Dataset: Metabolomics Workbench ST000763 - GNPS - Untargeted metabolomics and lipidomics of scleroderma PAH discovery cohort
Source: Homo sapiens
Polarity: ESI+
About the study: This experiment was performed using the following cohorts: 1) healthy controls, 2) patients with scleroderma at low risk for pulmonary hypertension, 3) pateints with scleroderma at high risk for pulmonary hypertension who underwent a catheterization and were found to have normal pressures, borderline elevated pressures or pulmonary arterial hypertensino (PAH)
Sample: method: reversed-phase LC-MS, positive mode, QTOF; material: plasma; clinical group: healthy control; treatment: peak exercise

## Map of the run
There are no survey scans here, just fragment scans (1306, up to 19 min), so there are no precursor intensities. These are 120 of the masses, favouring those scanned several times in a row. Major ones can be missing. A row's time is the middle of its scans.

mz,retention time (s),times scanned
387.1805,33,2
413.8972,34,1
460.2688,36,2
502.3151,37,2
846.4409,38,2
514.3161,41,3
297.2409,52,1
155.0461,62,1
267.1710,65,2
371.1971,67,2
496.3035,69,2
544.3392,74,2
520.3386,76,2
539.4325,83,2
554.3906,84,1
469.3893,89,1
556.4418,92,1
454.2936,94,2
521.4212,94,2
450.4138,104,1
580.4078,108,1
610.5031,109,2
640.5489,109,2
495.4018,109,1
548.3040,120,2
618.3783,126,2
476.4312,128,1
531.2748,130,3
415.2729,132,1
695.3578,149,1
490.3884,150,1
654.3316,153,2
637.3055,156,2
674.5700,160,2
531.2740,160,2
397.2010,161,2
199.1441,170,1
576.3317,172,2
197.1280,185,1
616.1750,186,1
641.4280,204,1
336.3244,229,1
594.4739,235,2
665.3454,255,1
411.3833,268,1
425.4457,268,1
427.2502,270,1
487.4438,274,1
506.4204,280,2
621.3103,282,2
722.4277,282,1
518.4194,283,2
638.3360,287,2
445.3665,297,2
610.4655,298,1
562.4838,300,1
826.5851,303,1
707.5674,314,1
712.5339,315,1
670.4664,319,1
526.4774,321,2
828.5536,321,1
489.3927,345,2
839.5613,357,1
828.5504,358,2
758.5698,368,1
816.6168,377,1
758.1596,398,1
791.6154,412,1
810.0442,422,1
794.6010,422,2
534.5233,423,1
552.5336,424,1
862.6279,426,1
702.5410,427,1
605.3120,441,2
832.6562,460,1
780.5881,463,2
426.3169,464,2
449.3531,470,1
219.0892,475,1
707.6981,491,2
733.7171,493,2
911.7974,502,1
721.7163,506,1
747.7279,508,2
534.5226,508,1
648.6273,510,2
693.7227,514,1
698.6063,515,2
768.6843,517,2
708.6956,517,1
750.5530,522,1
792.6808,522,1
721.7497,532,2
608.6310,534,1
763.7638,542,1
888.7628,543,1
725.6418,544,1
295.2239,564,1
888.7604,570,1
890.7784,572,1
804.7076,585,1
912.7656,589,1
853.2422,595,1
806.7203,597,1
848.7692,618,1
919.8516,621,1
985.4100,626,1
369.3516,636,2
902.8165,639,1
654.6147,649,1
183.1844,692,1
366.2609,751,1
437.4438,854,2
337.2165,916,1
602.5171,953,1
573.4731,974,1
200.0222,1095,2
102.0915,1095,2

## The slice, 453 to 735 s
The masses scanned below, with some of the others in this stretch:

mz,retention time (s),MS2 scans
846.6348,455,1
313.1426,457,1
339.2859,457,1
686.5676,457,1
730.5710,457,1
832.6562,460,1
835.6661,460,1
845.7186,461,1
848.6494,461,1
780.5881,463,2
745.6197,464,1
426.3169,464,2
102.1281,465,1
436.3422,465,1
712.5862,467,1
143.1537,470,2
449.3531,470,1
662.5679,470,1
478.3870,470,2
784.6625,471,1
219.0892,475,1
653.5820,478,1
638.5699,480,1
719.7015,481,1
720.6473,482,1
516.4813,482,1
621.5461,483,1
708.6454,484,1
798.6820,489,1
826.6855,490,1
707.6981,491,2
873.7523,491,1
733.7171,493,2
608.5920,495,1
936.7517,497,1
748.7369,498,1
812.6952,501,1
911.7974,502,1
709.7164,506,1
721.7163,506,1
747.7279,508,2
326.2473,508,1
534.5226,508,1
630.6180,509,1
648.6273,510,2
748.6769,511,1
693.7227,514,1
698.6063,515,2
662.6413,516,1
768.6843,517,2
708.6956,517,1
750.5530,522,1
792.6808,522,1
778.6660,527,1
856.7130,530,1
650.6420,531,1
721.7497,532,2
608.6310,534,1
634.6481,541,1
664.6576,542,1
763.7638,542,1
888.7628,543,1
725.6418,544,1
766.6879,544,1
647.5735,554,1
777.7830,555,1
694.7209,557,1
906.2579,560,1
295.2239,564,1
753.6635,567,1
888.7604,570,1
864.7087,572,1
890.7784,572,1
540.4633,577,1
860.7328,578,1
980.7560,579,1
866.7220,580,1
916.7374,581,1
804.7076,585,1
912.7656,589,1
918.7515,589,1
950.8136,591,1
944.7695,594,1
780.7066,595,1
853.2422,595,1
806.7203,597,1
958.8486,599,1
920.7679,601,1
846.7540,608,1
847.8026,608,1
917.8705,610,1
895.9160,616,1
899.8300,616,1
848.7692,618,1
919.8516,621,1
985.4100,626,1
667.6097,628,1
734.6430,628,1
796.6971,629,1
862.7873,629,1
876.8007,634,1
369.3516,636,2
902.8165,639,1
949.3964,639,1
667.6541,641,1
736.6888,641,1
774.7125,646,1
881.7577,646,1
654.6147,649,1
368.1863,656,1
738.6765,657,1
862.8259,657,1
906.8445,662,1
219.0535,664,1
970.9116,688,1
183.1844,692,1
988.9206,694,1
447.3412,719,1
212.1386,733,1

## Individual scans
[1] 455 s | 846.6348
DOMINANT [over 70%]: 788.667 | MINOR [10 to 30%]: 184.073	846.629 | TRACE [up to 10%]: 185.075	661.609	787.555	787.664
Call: Ion formula probably C48H90NNaO7P+. This scan alone may not settle the call. Much of the strong signal is not assigned to this ion.

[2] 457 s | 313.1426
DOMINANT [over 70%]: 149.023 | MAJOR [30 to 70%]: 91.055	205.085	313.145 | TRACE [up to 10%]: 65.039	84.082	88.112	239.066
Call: Likely Benzyl butyl phthalate, CCCCOC(=O)c1ccccc1C(=O)OCc1ccccc1 or a close isomer (C19H20O4, [M+H]+).
Candidates for C19H20O4 [M+H]+, with the chance of each: 45% Benzyl butyl phthalate, CCCCOC(=O)c1ccccc1C(=O)OCc1ccccc1 | 55% other
Peak formulas, by exact mass: 91.055: C7H7+ | 149.023: C8H5O3+ | 205.085: C12H13O3+ | 313.145: precursor

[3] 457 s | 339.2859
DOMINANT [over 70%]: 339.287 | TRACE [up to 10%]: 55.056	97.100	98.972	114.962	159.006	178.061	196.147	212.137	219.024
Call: By mass alone: 97.100 C7H13+.

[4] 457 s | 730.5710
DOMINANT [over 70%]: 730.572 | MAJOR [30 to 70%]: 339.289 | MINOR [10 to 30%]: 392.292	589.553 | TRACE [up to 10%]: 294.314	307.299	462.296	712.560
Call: Tentatively the lipid PE O-36:2 (C41H80NO7P, [M+H]+).
Peak formulas, by exact mass: 307.299: C21H39O+ | 339.289: C21H39O3+ | 392.292: C20H43NO4P+ | 462.296: C23H45NO6P+ | 589.553: C39H73O3+ | 730.572: precursor

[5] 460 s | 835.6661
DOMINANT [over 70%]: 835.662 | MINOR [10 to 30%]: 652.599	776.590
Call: [M+Na]+ of SM 42:2;O2, C47H93N2O6P.
Peak formulas, by exact mass: 776.590: C44H84NNaO6P+ loss of C3H9N | 835.662: precursor

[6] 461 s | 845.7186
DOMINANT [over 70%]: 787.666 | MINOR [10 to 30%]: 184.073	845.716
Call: Ion formula probably C48H97N2O9+. Another ion of the same compound would help confirm this.
Peak formulas, by exact mass: 787.666: C46H91O9+ loss of C2H6N2 | 845.716: precursor

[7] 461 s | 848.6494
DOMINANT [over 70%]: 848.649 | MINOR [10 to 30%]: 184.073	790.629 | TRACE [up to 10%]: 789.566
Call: Ion formula probably C50H91NO7P+.
Peak formulas, by exact mass: 184.073: C5H15NO4P+ | 790.629: C48H87O6P+• | 848.649: precursor

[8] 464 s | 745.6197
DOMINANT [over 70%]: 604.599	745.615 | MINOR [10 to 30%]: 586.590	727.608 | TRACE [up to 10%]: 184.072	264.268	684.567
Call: Ranked ion formulas (unconfirmed): C42H86N2O6P+, score 0.78. If right, neutral C42H85N2O6P, [M+H]+. Under C42H86N2O6P+: peaks explained: 727.608 C42H84N2O5P+, 586.590 C40H76NO+. Losses from the precursor: H2O to 727.608, C2H8NO4P to 604.599.

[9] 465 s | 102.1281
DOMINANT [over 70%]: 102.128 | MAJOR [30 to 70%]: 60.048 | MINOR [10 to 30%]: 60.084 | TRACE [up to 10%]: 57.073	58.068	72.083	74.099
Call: Ion formula probably C6H16N+.

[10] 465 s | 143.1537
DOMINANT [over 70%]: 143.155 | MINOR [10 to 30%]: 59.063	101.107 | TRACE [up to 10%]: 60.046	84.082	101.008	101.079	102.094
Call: C8H19N2+; most likely C8H18N2 as [M+H]+. No structure assigned.

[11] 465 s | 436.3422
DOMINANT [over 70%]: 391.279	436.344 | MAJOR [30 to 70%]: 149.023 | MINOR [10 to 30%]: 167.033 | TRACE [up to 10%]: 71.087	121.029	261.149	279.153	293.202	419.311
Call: Ion formula probably C26H46NO4+. This scan alone may not settle the call.

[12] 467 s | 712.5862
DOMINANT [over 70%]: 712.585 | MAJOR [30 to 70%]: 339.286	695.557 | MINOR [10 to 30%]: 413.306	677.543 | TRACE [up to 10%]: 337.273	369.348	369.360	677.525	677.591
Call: The ion is C45H78NO5+.

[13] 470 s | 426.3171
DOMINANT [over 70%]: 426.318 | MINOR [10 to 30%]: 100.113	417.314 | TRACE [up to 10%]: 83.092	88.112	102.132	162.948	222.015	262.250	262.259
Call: By mass alone: 100.113 C6H14N+, 88.112 C5H14N+.

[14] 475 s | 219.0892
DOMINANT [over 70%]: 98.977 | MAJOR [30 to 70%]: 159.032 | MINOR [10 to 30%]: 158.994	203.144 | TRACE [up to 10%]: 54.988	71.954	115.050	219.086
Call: Likely metal adduct ion.

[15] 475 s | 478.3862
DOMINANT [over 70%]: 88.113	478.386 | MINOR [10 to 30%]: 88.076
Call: Ion formula probably C29H52NO4+. Likely class: Steroids and steroid derivatives.
Peak formulas, by exact mass: 88.076: C4H10NO+ | 88.113: C5H14N+ | 478.386: precursor

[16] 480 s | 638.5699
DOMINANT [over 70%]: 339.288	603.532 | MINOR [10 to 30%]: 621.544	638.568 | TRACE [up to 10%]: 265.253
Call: [M+NH4]+ of DG 18:1_18:1, C39H72O5 (rule-based lipid annotation). Chain lengths come from the fragments; sn-positions and double-bond positions are open.
Peak formulas, by exact mass: 265.253: C18H33O+ | 339.288: C21H39O3+ | 603.532: C39H71O4+ loss of H2O + NH3 | 621.544: C39H73O5+ loss of NH3 | 638.568: precursor

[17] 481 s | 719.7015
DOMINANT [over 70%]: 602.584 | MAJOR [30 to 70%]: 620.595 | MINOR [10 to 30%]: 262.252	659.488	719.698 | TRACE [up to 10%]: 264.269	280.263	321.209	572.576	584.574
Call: Ranked ion formulas (unconfirmed): C46H91N2O3+, score 0.71. If right, neutral C46H90N2O3, [M+H]+. Under C46H91N2O3+: fragment formulas: 620.595 C40H78NO3+, 602.584 C40H76NO2+, 262.252 C18H32N+.

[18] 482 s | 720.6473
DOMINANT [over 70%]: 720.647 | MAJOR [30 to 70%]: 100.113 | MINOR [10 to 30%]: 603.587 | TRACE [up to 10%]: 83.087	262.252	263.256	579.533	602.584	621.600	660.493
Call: C45H86NO5+; most likely C45H85NO5 as [M+H]+. No structure assigned.
Candidates for C45H85NO5 [M+H]+, with the chance of each: 25% CCCCCCCCC=CCCCCCCCC(=O)OCC(COCCN(CC)CC)OC(=O)CCCCCCCC=CCCCCCCCC | 75% other
Peak formulas, by exact mass: 100.113: C6H14N+ | 262.252: C18H32N+ | 579.533: C37H71O4+ | 602.584: C40H76NO2+ | 603.587: C44H75+ | 621.600: C44H77O+ | 720.647: precursor

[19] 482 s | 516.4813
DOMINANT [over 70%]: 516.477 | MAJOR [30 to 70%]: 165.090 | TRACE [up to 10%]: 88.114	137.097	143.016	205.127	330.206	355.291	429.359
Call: Ranked ion formulas (unconfirmed): C31H66NO2S+, score 0.34.

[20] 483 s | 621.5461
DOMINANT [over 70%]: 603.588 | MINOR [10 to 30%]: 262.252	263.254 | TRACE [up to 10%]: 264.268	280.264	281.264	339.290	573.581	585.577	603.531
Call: Comes out with scan 16, and the two masses fit one molecule, C39H72O5, as [M+NH4]+ there and [M+H]+ here. The ion is then C39H73O5+.

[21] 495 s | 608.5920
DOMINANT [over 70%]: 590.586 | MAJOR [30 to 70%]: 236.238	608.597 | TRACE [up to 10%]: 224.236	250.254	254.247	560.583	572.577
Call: Tentatively the lipid Cer 39:1;O2 (C39H77NO3, [M+H]+).
Peak formulas, by exact mass: 236.238: C16H30N+ | 254.247: C16H32NO+ | 572.577: C39H74NO+ loss of 2 H2O | 590.586: C39H76NO2+ loss of H2O | 608.597: precursor

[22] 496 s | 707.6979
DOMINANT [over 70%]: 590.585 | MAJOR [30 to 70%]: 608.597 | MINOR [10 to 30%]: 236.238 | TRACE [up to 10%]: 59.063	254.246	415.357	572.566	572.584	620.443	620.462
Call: Ranked ion formulas (unconfirmed): C45H91N2O3+, score 0.14.

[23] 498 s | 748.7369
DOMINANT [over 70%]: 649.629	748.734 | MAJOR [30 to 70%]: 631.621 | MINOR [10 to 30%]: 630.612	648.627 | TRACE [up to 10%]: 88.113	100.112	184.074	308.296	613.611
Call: Ranked ion formulas (unconfirmed): C52H94NO+, score 0.24. By mass alone: 100.112 C6H14N+, 88.113 C5H14N+.

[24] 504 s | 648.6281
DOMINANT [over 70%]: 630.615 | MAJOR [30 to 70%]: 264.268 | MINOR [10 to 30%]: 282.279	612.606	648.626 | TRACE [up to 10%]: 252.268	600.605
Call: The fragments point to ceramide: Cer 18:1;O2/24:1, C42H81NO3, [M+H]+.
Peak formulas, by exact mass: 252.268: C17H34N+ | 264.268: C18H34N+ | 282.279: C18H36NO+ | 600.605: C41H78NO+ loss of CH4O2 | 612.606: C42H78NO+ loss of 2 H2O | 648.626: precursor

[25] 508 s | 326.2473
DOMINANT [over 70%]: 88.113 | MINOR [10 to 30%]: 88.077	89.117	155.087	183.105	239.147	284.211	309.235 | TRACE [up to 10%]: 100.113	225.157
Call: By mass alone: 155.087 C12H11+, 100.113 C6H14N+.

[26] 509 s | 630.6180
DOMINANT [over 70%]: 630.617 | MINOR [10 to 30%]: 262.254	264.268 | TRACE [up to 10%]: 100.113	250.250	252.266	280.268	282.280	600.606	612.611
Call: Elutes with scan 24, and together they fit one molecule, C42H81NO3, as [M+H]+ there and [M+H-H2O]+ here. So this ion is probably C42H80NO2+.
Peak formulas, by exact mass: 100.113: C6H14N+ | 262.254: C18H32N+ | 264.268: C18H34N+ | 282.280: C18H36NO+ | 600.606: C41H78NO+ loss of CH2O | 612.611: C42H78NO+ loss of H2O | 630.617: precursor

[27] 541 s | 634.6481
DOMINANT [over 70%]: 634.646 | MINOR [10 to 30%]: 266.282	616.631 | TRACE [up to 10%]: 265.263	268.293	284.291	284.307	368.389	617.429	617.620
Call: Ion formula probably C42H84NO2+. Another ion of the same compound would help confirm this.

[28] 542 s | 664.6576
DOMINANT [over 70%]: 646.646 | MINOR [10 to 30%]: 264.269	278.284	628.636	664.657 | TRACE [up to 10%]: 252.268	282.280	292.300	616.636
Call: The ion is C43H86NO3+.

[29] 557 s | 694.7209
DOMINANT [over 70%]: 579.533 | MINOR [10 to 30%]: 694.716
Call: Likely inorganic or metal-containing ion.

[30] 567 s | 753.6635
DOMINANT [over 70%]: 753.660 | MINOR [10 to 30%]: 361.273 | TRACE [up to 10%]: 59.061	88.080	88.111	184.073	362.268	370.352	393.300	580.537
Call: By mass alone: 59.061 C2H7N2+.

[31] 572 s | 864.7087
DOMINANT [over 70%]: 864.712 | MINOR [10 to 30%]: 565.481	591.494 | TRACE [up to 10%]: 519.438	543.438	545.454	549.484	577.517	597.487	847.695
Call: The ion is C55H94NO6+. This scan alone may not settle the call.

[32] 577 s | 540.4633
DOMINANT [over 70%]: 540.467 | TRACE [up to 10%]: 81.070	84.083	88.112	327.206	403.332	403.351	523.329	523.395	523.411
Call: By mass alone: 88.112 C5H14N+, 81.070 C6H9+.

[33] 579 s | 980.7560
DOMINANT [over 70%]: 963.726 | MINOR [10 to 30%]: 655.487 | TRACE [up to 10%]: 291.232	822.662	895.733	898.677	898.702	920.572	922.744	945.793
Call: Ion formula probably C58H103NNaO9+. Another ion of the same compound would help confirm this.
Peak formulas, by exact mass: 291.232: C19H31O2+ | 895.733: C55H100NaO7+ loss of C3H3NO2 | 963.726: C58H100NaO9+ loss of NH3

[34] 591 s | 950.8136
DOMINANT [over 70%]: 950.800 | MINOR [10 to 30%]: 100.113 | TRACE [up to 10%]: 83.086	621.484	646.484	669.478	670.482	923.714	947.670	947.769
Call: By mass alone: 100.113 C6H14N+, 83.086 C6H11+.

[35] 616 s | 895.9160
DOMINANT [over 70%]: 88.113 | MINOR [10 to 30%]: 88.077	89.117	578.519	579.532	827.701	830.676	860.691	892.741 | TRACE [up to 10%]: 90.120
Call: By mass alone: 88.113 C5H14N+, 88.077 C4H10NO+.

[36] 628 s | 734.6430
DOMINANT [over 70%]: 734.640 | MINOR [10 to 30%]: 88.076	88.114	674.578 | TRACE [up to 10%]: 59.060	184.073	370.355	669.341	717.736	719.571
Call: By mass alone: 88.076 C4H10NO+, 59.060 C2H7N2+.

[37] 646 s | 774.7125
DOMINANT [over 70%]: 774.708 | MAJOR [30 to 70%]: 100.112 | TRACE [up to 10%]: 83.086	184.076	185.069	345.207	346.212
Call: By mass alone: 100.112 C6H14N+, 83.086 C6H11+.

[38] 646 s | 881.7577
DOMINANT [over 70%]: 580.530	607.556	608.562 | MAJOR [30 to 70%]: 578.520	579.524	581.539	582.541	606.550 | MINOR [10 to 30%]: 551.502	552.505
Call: Ion formula probably C55H102NaO6+. Another ion of the same compound would help confirm this.

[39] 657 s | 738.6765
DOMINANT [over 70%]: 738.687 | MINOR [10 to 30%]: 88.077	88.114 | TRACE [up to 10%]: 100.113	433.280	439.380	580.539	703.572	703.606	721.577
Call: By mass alone: 100.113 C6H14N+, 88.077 C4H10NO+.

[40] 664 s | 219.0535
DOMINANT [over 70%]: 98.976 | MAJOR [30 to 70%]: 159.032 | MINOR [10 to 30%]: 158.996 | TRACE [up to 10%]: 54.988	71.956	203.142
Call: Likely metal adduct ion.

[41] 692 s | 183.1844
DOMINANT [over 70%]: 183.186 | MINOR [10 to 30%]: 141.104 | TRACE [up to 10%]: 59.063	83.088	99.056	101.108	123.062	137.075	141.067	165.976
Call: Ion formula probably C11H23N2+. This scan alone may not settle the call.

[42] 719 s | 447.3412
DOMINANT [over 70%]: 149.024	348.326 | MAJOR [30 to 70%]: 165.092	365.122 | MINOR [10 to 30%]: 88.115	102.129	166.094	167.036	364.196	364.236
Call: By mass alone: 165.092 C10H13O2+.

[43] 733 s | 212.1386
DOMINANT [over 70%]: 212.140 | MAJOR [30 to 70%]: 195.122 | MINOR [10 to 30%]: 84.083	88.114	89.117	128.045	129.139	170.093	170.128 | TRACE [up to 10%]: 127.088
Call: Losses from the precursor: C2H2O to 170.128, C3H6 to 170.093. By mass alone: 129.139 C7H17N2+, 127.088 C6H11N2O+.

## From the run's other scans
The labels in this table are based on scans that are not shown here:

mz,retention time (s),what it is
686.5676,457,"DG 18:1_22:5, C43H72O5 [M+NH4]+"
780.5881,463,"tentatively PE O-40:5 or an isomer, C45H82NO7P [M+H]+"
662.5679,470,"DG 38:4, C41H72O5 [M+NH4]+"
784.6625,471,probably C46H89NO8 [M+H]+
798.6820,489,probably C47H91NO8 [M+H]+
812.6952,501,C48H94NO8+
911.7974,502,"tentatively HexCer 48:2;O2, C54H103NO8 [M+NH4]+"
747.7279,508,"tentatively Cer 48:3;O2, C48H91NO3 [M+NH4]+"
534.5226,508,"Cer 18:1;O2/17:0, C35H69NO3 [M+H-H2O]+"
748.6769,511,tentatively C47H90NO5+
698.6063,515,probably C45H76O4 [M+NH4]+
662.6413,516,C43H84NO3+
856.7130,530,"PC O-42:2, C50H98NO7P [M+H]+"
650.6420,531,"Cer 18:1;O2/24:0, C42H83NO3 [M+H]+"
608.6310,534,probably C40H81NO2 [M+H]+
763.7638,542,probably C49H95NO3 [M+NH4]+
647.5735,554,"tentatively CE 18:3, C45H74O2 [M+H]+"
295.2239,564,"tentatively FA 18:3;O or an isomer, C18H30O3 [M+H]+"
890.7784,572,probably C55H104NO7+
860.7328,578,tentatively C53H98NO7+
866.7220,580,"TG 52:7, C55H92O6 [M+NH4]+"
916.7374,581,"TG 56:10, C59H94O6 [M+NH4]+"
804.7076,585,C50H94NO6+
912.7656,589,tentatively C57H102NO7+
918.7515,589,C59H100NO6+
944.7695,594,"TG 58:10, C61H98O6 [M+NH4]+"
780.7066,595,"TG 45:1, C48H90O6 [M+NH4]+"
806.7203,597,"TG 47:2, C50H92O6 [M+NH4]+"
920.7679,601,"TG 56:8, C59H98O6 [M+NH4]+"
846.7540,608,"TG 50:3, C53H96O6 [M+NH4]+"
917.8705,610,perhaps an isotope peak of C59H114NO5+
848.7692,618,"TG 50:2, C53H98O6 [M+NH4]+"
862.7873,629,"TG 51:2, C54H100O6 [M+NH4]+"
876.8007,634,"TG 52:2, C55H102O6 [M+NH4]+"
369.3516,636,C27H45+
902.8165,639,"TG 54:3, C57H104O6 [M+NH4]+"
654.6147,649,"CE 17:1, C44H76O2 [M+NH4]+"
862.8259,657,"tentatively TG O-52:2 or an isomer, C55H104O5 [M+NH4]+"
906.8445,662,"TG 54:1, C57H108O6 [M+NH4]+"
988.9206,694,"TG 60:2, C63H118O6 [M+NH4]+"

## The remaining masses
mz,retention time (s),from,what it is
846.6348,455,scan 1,tentatively C48H90NNaO7P+ (the spectrum may be mixed)
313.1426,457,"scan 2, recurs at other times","likely Benzyl butyl phthalate or an isomer, C19H20O4 [M+H]+, usually a lab contaminant (perhaps background, or a peak's tail)"
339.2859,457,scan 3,not assigned
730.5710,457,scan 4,"tentatively PE O-36:2, C41H80NO7P [M+H]+"
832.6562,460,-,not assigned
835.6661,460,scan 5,"SM 42:2;O2, C47H93N2O6P [M+Na]+"
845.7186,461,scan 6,tentatively C48H97N2O9+
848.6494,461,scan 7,tentatively C50H91NO7P+
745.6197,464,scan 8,not assigned
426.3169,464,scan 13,not assigned
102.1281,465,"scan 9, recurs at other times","tentatively C6H16N+ (perhaps background, or a peak's tail)"
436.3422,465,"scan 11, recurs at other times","tentatively C26H46NO4+ (perhaps background, or a peak's tail)"
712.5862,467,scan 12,probably C45H78NO5+
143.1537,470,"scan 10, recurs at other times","probably C8H18N2 [M+H]+ (perhaps background, or a peak's tail)"
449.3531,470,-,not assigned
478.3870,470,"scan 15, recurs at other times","tentatively C29H52NO4+ (perhaps background, or a peak's tail)"
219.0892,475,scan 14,probably a metal adduct ion
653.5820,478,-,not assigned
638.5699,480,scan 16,"DG 18:1_18:1, C39H72O5 [M+NH4]+"
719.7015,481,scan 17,not assigned
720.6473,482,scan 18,probably C45H85NO5 [M+H]+
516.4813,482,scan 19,not assigned
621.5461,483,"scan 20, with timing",probably [M+H]+ of the molecule that gives 638.5699 (DG 18:1_18:1)
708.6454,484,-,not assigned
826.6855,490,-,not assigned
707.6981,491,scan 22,not assigned
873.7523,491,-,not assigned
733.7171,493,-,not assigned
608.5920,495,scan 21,"tentatively Cer 39:1;O2, C39H77NO3 [M+H]+"
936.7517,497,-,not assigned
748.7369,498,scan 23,not assigned
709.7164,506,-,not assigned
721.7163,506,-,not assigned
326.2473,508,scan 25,not assigned
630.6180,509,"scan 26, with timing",probably [M+H-H2O]+ of the molecule that gives 648.6273 (Cer 18:1;O2/24:1)
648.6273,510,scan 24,"Cer 18:1;O2/24:1, C42H81NO3 [M+H]+"
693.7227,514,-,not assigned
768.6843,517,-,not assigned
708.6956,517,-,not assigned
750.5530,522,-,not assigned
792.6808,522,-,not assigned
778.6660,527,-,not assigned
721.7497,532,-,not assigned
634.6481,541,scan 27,tentatively C42H84NO2+
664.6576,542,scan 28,probably C43H86NO3+
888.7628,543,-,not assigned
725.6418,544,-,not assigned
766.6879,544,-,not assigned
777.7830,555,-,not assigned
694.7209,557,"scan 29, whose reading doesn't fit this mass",not assigned
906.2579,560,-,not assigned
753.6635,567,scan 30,not assigned
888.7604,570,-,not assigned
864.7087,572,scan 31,probably C55H94NO6+
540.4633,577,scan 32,not assigned
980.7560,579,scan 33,tentatively C58H103NNaO9+
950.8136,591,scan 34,not assigned
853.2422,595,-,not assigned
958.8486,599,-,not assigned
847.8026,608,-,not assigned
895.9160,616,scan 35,not assigned
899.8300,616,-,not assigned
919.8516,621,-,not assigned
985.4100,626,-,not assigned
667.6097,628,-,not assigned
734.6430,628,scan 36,not assigned
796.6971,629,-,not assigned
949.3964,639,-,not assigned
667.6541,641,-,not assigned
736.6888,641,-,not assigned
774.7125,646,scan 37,not assigned
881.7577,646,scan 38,tentatively C55H102NaO6+
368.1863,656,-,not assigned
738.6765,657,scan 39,not assigned
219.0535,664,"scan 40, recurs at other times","probably a metal adduct ion (perhaps background, or a peak's tail)"
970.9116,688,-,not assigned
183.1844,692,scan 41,tentatively C11H23N2+
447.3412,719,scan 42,not assigned
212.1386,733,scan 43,not assigned

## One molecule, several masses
- At 480 s, 2 masses probably come from one molecule, DG 18:1_18:1 (C39H72O5): 638.5699 [M+NH4]+ and 621.5461 [M+H]+.
- At 510 s, 2 masses probably come from one molecule, Cer 18:1;O2/24:1 (C42H81NO3): 648.6273 [M+H]+ and 630.6180 [M+H-H2O]+.